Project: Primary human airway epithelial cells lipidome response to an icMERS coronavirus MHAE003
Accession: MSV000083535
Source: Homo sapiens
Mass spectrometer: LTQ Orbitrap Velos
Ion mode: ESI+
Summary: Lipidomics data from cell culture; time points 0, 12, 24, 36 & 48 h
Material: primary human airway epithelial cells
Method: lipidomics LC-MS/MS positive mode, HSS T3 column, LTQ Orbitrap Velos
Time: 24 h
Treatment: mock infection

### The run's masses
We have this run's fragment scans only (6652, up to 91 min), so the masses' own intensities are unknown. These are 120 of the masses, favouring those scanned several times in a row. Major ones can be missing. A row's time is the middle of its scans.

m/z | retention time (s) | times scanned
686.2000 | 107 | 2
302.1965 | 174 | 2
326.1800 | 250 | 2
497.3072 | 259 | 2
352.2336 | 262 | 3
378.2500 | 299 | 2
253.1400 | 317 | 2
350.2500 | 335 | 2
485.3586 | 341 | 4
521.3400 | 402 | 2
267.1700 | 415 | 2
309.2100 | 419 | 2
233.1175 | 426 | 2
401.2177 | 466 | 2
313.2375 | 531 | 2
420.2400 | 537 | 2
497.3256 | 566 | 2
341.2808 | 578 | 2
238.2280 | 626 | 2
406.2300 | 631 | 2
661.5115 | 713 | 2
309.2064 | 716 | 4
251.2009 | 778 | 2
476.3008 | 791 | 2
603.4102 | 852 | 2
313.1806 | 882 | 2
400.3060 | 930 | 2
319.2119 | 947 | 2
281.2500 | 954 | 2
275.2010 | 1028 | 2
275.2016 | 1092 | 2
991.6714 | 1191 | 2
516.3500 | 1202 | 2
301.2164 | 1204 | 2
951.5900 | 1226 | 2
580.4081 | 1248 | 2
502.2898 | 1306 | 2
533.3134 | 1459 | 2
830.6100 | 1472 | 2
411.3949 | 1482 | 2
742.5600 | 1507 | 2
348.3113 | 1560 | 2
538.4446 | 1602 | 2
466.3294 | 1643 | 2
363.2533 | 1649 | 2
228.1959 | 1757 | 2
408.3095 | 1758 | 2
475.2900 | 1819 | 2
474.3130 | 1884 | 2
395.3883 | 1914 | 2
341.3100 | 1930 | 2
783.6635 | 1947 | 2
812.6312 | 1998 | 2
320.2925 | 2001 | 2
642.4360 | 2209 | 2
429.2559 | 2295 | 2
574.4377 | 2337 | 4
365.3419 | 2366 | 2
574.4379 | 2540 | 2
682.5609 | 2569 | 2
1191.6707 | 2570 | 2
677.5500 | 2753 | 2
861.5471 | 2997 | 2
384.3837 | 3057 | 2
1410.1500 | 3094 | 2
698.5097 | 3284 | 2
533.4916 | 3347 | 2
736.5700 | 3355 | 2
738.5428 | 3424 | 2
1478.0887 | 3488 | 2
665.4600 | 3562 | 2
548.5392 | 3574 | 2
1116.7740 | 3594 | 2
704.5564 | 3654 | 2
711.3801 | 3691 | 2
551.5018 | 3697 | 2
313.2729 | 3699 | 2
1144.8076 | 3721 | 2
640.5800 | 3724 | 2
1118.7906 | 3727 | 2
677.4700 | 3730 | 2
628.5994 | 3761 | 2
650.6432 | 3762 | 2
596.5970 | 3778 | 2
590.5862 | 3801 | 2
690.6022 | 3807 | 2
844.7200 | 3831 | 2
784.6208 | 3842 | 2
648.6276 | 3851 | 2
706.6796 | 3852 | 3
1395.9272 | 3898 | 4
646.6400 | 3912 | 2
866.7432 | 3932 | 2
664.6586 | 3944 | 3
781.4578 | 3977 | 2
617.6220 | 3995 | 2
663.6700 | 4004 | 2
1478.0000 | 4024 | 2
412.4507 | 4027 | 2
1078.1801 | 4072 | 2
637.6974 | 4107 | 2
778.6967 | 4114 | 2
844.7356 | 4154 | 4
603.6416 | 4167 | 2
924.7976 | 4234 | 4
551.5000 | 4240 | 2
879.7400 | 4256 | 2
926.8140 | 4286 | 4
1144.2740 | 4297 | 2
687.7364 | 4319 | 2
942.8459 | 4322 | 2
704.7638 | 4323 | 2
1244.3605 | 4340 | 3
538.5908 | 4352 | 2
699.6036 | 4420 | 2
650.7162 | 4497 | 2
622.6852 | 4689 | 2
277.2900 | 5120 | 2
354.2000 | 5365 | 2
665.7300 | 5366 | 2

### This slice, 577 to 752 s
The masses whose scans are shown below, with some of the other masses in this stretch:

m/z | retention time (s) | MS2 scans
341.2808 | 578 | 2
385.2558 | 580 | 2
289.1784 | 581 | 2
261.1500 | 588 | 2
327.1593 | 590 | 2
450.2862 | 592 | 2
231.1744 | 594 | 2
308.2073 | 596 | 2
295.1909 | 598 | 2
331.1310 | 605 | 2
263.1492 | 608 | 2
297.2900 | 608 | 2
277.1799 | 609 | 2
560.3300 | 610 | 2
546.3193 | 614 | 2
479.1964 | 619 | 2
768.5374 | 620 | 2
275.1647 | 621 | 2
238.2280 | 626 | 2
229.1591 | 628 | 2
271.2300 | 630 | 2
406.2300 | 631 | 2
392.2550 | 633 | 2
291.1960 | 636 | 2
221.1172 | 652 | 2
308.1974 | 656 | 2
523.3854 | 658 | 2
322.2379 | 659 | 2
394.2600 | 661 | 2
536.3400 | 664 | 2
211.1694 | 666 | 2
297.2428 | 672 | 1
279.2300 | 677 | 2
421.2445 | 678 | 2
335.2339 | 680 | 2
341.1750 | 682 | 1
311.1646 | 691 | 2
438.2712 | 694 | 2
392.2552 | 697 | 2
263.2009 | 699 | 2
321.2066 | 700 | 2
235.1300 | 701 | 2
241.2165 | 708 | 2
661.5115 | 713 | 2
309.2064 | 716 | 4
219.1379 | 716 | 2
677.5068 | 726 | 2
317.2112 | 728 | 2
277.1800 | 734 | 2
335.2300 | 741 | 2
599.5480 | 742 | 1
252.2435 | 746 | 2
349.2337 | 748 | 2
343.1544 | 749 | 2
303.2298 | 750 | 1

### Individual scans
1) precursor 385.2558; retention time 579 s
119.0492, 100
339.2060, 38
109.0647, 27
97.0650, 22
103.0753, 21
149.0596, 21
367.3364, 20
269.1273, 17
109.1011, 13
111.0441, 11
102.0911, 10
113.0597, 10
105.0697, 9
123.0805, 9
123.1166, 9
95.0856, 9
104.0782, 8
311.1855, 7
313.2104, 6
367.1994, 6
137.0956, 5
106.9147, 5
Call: Fragments with one fitting formula: 123.1166 C9H15+, 109.1011 C8H13+, 105.0697 C8H9+, 95.0856 C7H11+. No confident formula. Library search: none.

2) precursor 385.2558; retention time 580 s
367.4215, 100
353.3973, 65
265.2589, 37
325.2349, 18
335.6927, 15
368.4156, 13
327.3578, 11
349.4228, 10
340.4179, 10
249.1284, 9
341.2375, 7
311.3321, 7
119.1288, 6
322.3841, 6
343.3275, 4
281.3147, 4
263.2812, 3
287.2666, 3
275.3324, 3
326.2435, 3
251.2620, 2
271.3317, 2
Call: Losses from the precursor: C2H4O2 to 325.2349. Fragments with one fitting formula: 119.1288 C4H15N4+. No confident formula. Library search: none.

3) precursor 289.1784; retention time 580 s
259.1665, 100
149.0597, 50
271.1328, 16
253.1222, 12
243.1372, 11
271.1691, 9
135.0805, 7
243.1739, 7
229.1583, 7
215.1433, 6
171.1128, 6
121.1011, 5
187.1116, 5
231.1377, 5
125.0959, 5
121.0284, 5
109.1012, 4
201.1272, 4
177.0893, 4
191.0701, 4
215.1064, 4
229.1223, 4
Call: Losses from the precursor: C2H6O to 243.1372. Fragments with one fitting formula: 121.1011 C9H13+. No confident formula. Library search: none.

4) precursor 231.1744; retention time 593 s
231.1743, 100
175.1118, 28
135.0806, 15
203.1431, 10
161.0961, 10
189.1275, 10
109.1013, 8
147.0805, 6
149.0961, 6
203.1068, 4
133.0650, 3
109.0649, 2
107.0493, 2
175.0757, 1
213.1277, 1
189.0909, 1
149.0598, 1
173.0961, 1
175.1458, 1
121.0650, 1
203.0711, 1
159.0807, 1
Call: Ion formula C16H23O+; adduct and structure open.
Peaks: m/z 231.1743 C16H23O+ (precursor) | m/z 203.1431 C14H19O+ (C2H4 lost) | m/z 189.1275 C13H17O+ (C3H6 lost) | m/z 175.1118 C12H15O+ (C4H8 lost) | m/z 161.0961 C11H13O+ (C5H10 lost) | m/z 149.0961 C10H13O+ (C6H10 lost) | m/z 147.0805 C10H11O+ (C6H12 lost) | m/z 135.0806 C9H11O+ (C7H12 lost) | m/z 133.0650 C9H9O+ (C7H14 lost) | m/z 109.1013 C8H13+ | m/z 109.0649 C7H9O+ | m/z 107.0493 C7H7O+

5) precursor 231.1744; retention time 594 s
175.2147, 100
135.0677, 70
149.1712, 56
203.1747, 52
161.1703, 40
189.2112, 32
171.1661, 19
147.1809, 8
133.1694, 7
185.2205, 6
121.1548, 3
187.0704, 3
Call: Ion formula C16H23O+; adduct and structure open. A better scan would help confirm this. Some main peaks are unassigned, so the spectrum may be mixed.

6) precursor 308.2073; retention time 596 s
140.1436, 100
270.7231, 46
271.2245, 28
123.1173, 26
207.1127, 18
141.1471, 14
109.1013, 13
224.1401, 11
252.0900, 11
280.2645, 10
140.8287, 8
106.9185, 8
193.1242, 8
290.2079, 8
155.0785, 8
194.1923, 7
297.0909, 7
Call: Fragments with one fitting formula: 140.1436 C9H18N+. No confident formula. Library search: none.

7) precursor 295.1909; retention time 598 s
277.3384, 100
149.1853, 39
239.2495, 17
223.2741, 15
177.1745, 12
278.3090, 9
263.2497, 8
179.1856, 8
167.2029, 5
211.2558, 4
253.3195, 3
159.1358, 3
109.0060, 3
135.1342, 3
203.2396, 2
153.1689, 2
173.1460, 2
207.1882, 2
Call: Ion formula probably C17H27O4+. A better scan would help confirm this. Some main peaks are unassigned, so the spectrum may be mixed.

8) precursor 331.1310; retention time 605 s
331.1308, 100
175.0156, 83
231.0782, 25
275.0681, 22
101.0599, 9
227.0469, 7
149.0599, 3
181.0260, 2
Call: Ion formula probably C15H24O6P+.
Peaks: m/z 331.1308 C15H24O6P+ (precursor) | m/z 275.0681 C11H16O6P+ (C4H8 lost) | m/z 231.0782 C10H16O4P+ | m/z 227.0469 C10H12O4P+ | m/z 175.0156 C6H8O4P+ | m/z 101.0599 C5H9O2+
Chance of each structure for C15H23O6P [M+H]+: 15% CCCCOP(=O)(OCC1(CO)COC1)Oc1ccccc1 (in silico) | 85% something else

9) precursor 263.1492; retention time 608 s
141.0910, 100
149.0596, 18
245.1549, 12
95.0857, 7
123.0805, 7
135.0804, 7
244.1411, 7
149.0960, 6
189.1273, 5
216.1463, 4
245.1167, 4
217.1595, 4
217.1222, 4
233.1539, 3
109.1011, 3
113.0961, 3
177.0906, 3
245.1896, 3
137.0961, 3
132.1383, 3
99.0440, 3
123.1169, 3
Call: Fragments with one fitting formula: 95.0857 C7H11+. Candidate ion formulas, none certain: C12H23O6+, score 0.17; C13H19N4O2+, score 0.14. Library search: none.

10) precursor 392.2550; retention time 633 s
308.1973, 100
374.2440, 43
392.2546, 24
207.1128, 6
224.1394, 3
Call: Ion C21H34N3O4+, likely [M+H]+ of C21H33N3O4; structure open. Class: Benzene and substituted derivatives.
Peaks: m/z 392.2546 C21H34N3O4+ (precursor) | m/z 374.2440 C21H32N3O3+ (H2O lost) | m/z 308.1973 C16H26N3O3+ (C5H8O lost) | m/z 207.1128 C11H15N2O2+
Chance of each structure for C21H33N3O4 [M+H]+: 4% CC(C)(C)C(=O)Nc1cc(NC(=O)C(C)(C)C)c(O)c(NC(=O)C(C)(C)C)c1 (in silico) | 4% CC(C)CC(=O)Nc1cc(NC(=O)CC(C)C)c(O)c(NC(=O)CC(C)C)c1 (in silico) | 3% CCCCC(=O)Nc1cc(NC(=O)CCCC)c(O)c(NC(=O)CCCC)c1 (in silico) | 89% something else

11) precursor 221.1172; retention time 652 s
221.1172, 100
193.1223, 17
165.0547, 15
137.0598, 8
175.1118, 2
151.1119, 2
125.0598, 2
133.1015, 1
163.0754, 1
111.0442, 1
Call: Ion formula C13H17O3+; adduct and structure open.
Peaks: m/z 221.1172 C13H17O3+ (precursor) | m/z 193.1223 C12H17O2+ (CO lost) | m/z 175.1118 C12H15O+ (CH2O2 lost) | m/z 165.0547 C9H9O3+ (C4H8 lost) | m/z 151.1119 C10H15O+ (C3H2O2 lost) | m/z 137.0598 C8H9O2+ (C5H8O lost) | m/z 133.1015 C10H13+ (C3H4O3 lost) | m/z 125.0598 C7H9O2+ (C6H8O lost)

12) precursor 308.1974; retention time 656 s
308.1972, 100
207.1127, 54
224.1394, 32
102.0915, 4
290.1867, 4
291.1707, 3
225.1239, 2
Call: Ion formula C16H26N3O3+; adduct and structure open.
Peaks: m/z 308.1972 C16H26N3O3+ (precursor) | m/z 291.1707 C16H23N2O3+ (NH3 lost) | m/z 290.1867 C16H24N3O2+ (H2O lost) | m/z 224.1394 C11H18N3O2+ (C5H8O lost) | m/z 207.1127 C11H15N2O2+ | m/z 102.0915 C5H12NO+

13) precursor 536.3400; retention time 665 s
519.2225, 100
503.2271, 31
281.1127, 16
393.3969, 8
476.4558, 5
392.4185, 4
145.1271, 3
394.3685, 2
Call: Reads as siloxane background ion. A better scan would help confirm this.

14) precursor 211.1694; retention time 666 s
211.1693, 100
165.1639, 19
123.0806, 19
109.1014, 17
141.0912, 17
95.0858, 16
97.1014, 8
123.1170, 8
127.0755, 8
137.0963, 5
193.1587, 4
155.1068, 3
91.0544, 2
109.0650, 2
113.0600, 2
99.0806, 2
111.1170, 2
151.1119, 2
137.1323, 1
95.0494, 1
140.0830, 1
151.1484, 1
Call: Ion C13H23O2+, likely [M+H]+ of C13H22O2; structure open.
Peaks: m/z 211.1693 C13H23O2+ (precursor) | m/z 193.1587 C13H21O+ (H2O lost) | m/z 165.1639 C12H21+ (CH2O2 lost) | m/z 155.1068 C9H15O2+ (C4H8 lost) | m/z 151.1119 C10H15O+ (C3H8O lost) | m/z 141.0912 C8H13O2+ (C5H10 lost) | m/z 137.1323 C10H17+ (C3H6O2 lost) | m/z 137.0963 C9H13O+ (C4H10O lost) | m/z 127.0755 C7H11O2+ (C6H12 lost) | m/z 123.1170 C9H15+ (C4H8O2 lost) | m/z 123.0806 C8H11O+ (C5H12O lost) | m/z 113.0600 C6H9O2+ (C7H14 lost) | m/z 111.1170 C8H15+ | m/z 109.1014 C8H13+ | m/z 109.0650 C7H9O+ | m/z 99.0806 C6H11O+ | m/z 97.1014 C7H13+ | m/z 95.0858 C7H11+ | m/z 95.0494 C6H7O+ | m/z 91.0544 C7H7+
Chance of each structure for C13H22O2 [M+H]+: 17% 2-heptyl-3,4-dimethyl-2H-furan-5-one, CCCCCCCC1OC(=O)C(C)=C1C | 4% 5-methyl-3-(5-methylheptyl)furan-2(5H)-one, CCC(C)CCCCC1=CC(C)OC1=O | 3% 3-nonylideneoxolan-2-one, CCCCCCCCC=C1CCOC1=O | 76% something else

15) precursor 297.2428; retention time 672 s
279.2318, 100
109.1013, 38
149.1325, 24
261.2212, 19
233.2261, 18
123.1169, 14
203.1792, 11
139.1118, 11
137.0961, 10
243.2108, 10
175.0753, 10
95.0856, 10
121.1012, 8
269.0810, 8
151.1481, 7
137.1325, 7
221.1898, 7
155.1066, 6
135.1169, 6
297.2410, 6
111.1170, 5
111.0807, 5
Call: Ion C18H33O3+, likely [M+H]+ of C18H32O3; structure open.
Peaks: m/z 297.2410 C18H33O3+ (precursor) | m/z 279.2318 C18H31O2+ (H2O lost) | m/z 261.2212 C18H29O+ (2 H2O lost) | m/z 243.2108 C18H27+ (3 H2O lost) | m/z 233.2261 C17H29+ (CH2O2 + H2O lost) | m/z 221.1898 C15H25O+ (C3H8O2 lost) | m/z 203.1792 C15H23+ | m/z 155.1066 C9H15O2+ | m/z 151.1481 C11H19+ | m/z 149.1325 C11H17+ | m/z 139.1118 C9H15O+ | m/z 137.1325 C10H17+ | m/z 137.0961 C9H13O+ | m/z 135.1169 C10H15+ | m/z 123.1169 C9H15+ | m/z 121.1012 C9H13+ | m/z 111.1170 C8H15+ | m/z 111.0807 C7H11O+ | m/z 109.1013 C8H13+ | m/z 95.0856 C7H11+

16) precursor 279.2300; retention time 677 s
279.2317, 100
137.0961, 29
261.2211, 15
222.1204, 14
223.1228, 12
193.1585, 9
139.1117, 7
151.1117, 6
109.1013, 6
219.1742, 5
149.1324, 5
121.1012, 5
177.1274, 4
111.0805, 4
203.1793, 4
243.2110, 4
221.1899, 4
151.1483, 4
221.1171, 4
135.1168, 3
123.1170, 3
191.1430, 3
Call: Ion formula C18H31O2+; adduct and structure open.
Peaks: m/z 279.2317 C18H31O2+ (precursor) | m/z 261.2211 C18H29O+ (H2O lost) | m/z 243.2110 C18H27+ (2 H2O lost) | m/z 221.1899 C15H25O+ (C3H6O lost) | m/z 219.1742 C15H23O+ (C3H8O lost) | m/z 203.1793 C15H23+ (C3H8O2 lost) | m/z 193.1585 C13H21O+ (C5H10O lost) | m/z 191.1430 C13H19O+ (C5H12O lost) | m/z 177.1274 C12H17O+ | m/z 151.1483 C11H19+ | m/z 151.1117 C10H15O+ | m/z 149.1324 C11H17+ | m/z 139.1117 C9H15O+ | m/z 137.0961 C9H13O+ | m/z 135.1168 C10H15+ | m/z 123.1170 C9H15+ | m/z 121.1012 C9H13+ | m/z 111.0805 C7H11O+ | m/z 109.1013 C8H13+

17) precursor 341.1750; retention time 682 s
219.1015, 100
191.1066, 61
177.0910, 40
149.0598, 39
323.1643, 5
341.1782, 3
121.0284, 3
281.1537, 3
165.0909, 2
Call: Ion formula C21H25O4+; adduct and structure open. Class: Organooxygen compounds.
Peaks: m/z 341.1782 C21H25O4+ (precursor) | m/z 323.1643 C21H23O3+ (H2O lost) | m/z 219.1015 C13H15O3+ | m/z 191.1066 C12H15O2+ | m/z 177.0910 C11H13O2+ | m/z 149.0598 C9H9O2+

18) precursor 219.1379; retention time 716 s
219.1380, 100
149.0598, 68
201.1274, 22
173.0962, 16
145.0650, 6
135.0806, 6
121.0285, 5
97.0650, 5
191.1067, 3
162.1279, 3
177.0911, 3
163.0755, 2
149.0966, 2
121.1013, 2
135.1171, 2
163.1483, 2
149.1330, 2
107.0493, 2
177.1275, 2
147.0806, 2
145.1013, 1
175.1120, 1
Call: Ion formula C14H19O2+; adduct and structure open.
Peaks: m/z 219.1380 C14H19O2+ (precursor) | m/z 201.1274 C14H17O+ (H2O lost) | m/z 191.1067 C12H15O2+ (C2H4 lost) | m/z 173.0962 C12H13O+ (C2H6O lost) | m/z 149.0598 C9H9O2+ (C5H10 lost) | m/z 145.0650 C10H9O+ (C4H10O lost) | m/z 135.0806 C9H11O+ (C5H8O lost) | m/z 121.0285 C7H5O2+ (C7H14 lost) | m/z 97.0650 C6H9O+

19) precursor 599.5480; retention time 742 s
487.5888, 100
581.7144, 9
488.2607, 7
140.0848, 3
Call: Ion formula C35H67N8+; adduct and structure open. A better scan would help confirm this. Some main peaks are unassigned, so the spectrum may be mixed.

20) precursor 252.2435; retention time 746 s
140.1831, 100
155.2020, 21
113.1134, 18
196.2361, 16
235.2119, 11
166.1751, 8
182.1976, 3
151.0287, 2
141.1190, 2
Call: Ion formula C15H30N3+; adduct and structure open. A better scan would help confirm this. Some main peaks are unassigned, so the spectrum may be mixed.

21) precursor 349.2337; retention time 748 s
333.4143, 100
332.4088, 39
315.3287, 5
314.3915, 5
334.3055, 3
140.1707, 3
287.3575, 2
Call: Ion formula probably C19H34NaO4+. Another ion of the same compound would help confirm this. Some main peaks are unassigned, so the spectrum may be mixed.

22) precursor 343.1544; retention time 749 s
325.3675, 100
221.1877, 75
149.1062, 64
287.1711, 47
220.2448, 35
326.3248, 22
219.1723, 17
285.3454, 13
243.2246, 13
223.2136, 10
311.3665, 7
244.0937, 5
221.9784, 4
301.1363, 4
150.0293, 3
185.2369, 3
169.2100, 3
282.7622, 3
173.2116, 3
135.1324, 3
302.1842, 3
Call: Ion formula probably C20H23O5+. A better scan would help confirm this. Some main peaks are unassigned, so the spectrum may be mixed.

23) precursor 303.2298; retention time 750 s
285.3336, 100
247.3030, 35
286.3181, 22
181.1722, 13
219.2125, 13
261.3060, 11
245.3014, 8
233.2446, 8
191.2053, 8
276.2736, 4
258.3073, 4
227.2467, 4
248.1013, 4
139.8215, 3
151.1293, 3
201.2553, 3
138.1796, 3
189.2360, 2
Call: Ion formula probably C18H32NaO2+. Another ion of the same compound would help confirm this. Some main peaks are unassigned, so the spectrum may be mixed.

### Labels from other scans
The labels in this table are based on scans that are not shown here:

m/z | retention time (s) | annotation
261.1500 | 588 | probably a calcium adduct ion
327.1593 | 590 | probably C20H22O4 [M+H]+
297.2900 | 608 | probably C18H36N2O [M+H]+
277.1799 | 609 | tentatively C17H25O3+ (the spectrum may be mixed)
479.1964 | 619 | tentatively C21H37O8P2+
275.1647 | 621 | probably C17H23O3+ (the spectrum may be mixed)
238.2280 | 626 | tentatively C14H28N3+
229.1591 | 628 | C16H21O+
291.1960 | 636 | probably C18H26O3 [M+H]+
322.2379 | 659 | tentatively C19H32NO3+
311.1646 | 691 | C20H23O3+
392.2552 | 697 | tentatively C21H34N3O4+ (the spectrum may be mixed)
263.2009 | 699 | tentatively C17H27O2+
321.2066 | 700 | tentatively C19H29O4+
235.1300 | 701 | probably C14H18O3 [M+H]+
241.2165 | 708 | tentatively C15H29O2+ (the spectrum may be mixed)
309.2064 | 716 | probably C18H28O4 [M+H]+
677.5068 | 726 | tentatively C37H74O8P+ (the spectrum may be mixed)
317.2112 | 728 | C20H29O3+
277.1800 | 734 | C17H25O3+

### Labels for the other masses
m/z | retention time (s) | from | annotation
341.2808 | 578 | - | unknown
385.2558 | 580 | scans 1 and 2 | unknown
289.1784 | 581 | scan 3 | unknown
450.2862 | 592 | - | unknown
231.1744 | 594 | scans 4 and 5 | C16H23O+
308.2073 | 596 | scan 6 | unknown
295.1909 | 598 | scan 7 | tentatively C17H27O4+ (the spectrum may be mixed)
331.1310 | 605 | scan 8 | tentatively C15H24O6P+
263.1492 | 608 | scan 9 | unknown
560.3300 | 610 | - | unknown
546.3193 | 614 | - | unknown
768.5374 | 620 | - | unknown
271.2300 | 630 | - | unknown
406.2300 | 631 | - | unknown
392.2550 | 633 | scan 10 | probably C21H33N3O4 [M+H]+
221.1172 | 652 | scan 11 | C13H17O3+
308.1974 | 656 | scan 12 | C16H26N3O3+
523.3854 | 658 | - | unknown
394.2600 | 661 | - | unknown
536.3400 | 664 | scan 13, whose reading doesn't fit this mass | unknown
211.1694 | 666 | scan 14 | probably C13H22O2 [M+H]+
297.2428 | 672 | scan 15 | probably C18H32O3 [M+H]+
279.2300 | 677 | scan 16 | C18H31O2+
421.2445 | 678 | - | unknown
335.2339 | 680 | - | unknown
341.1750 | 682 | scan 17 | C21H25O4+
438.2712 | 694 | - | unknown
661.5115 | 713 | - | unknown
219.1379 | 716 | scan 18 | C14H19O2+
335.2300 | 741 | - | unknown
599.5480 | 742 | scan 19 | probably C35H67N8+ (the spectrum may be mixed)
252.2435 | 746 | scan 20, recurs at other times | probably C15H30N3+ (the spectrum may be mixed) (perhaps background, or a peak's tail)
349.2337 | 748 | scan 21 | tentatively C19H34NaO4+ (the spectrum may be mixed)
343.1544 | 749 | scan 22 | tentatively C20H23O5+ (the spectrum may be mixed)
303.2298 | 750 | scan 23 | tentatively C18H32NaO2+ (the spectrum may be mixed)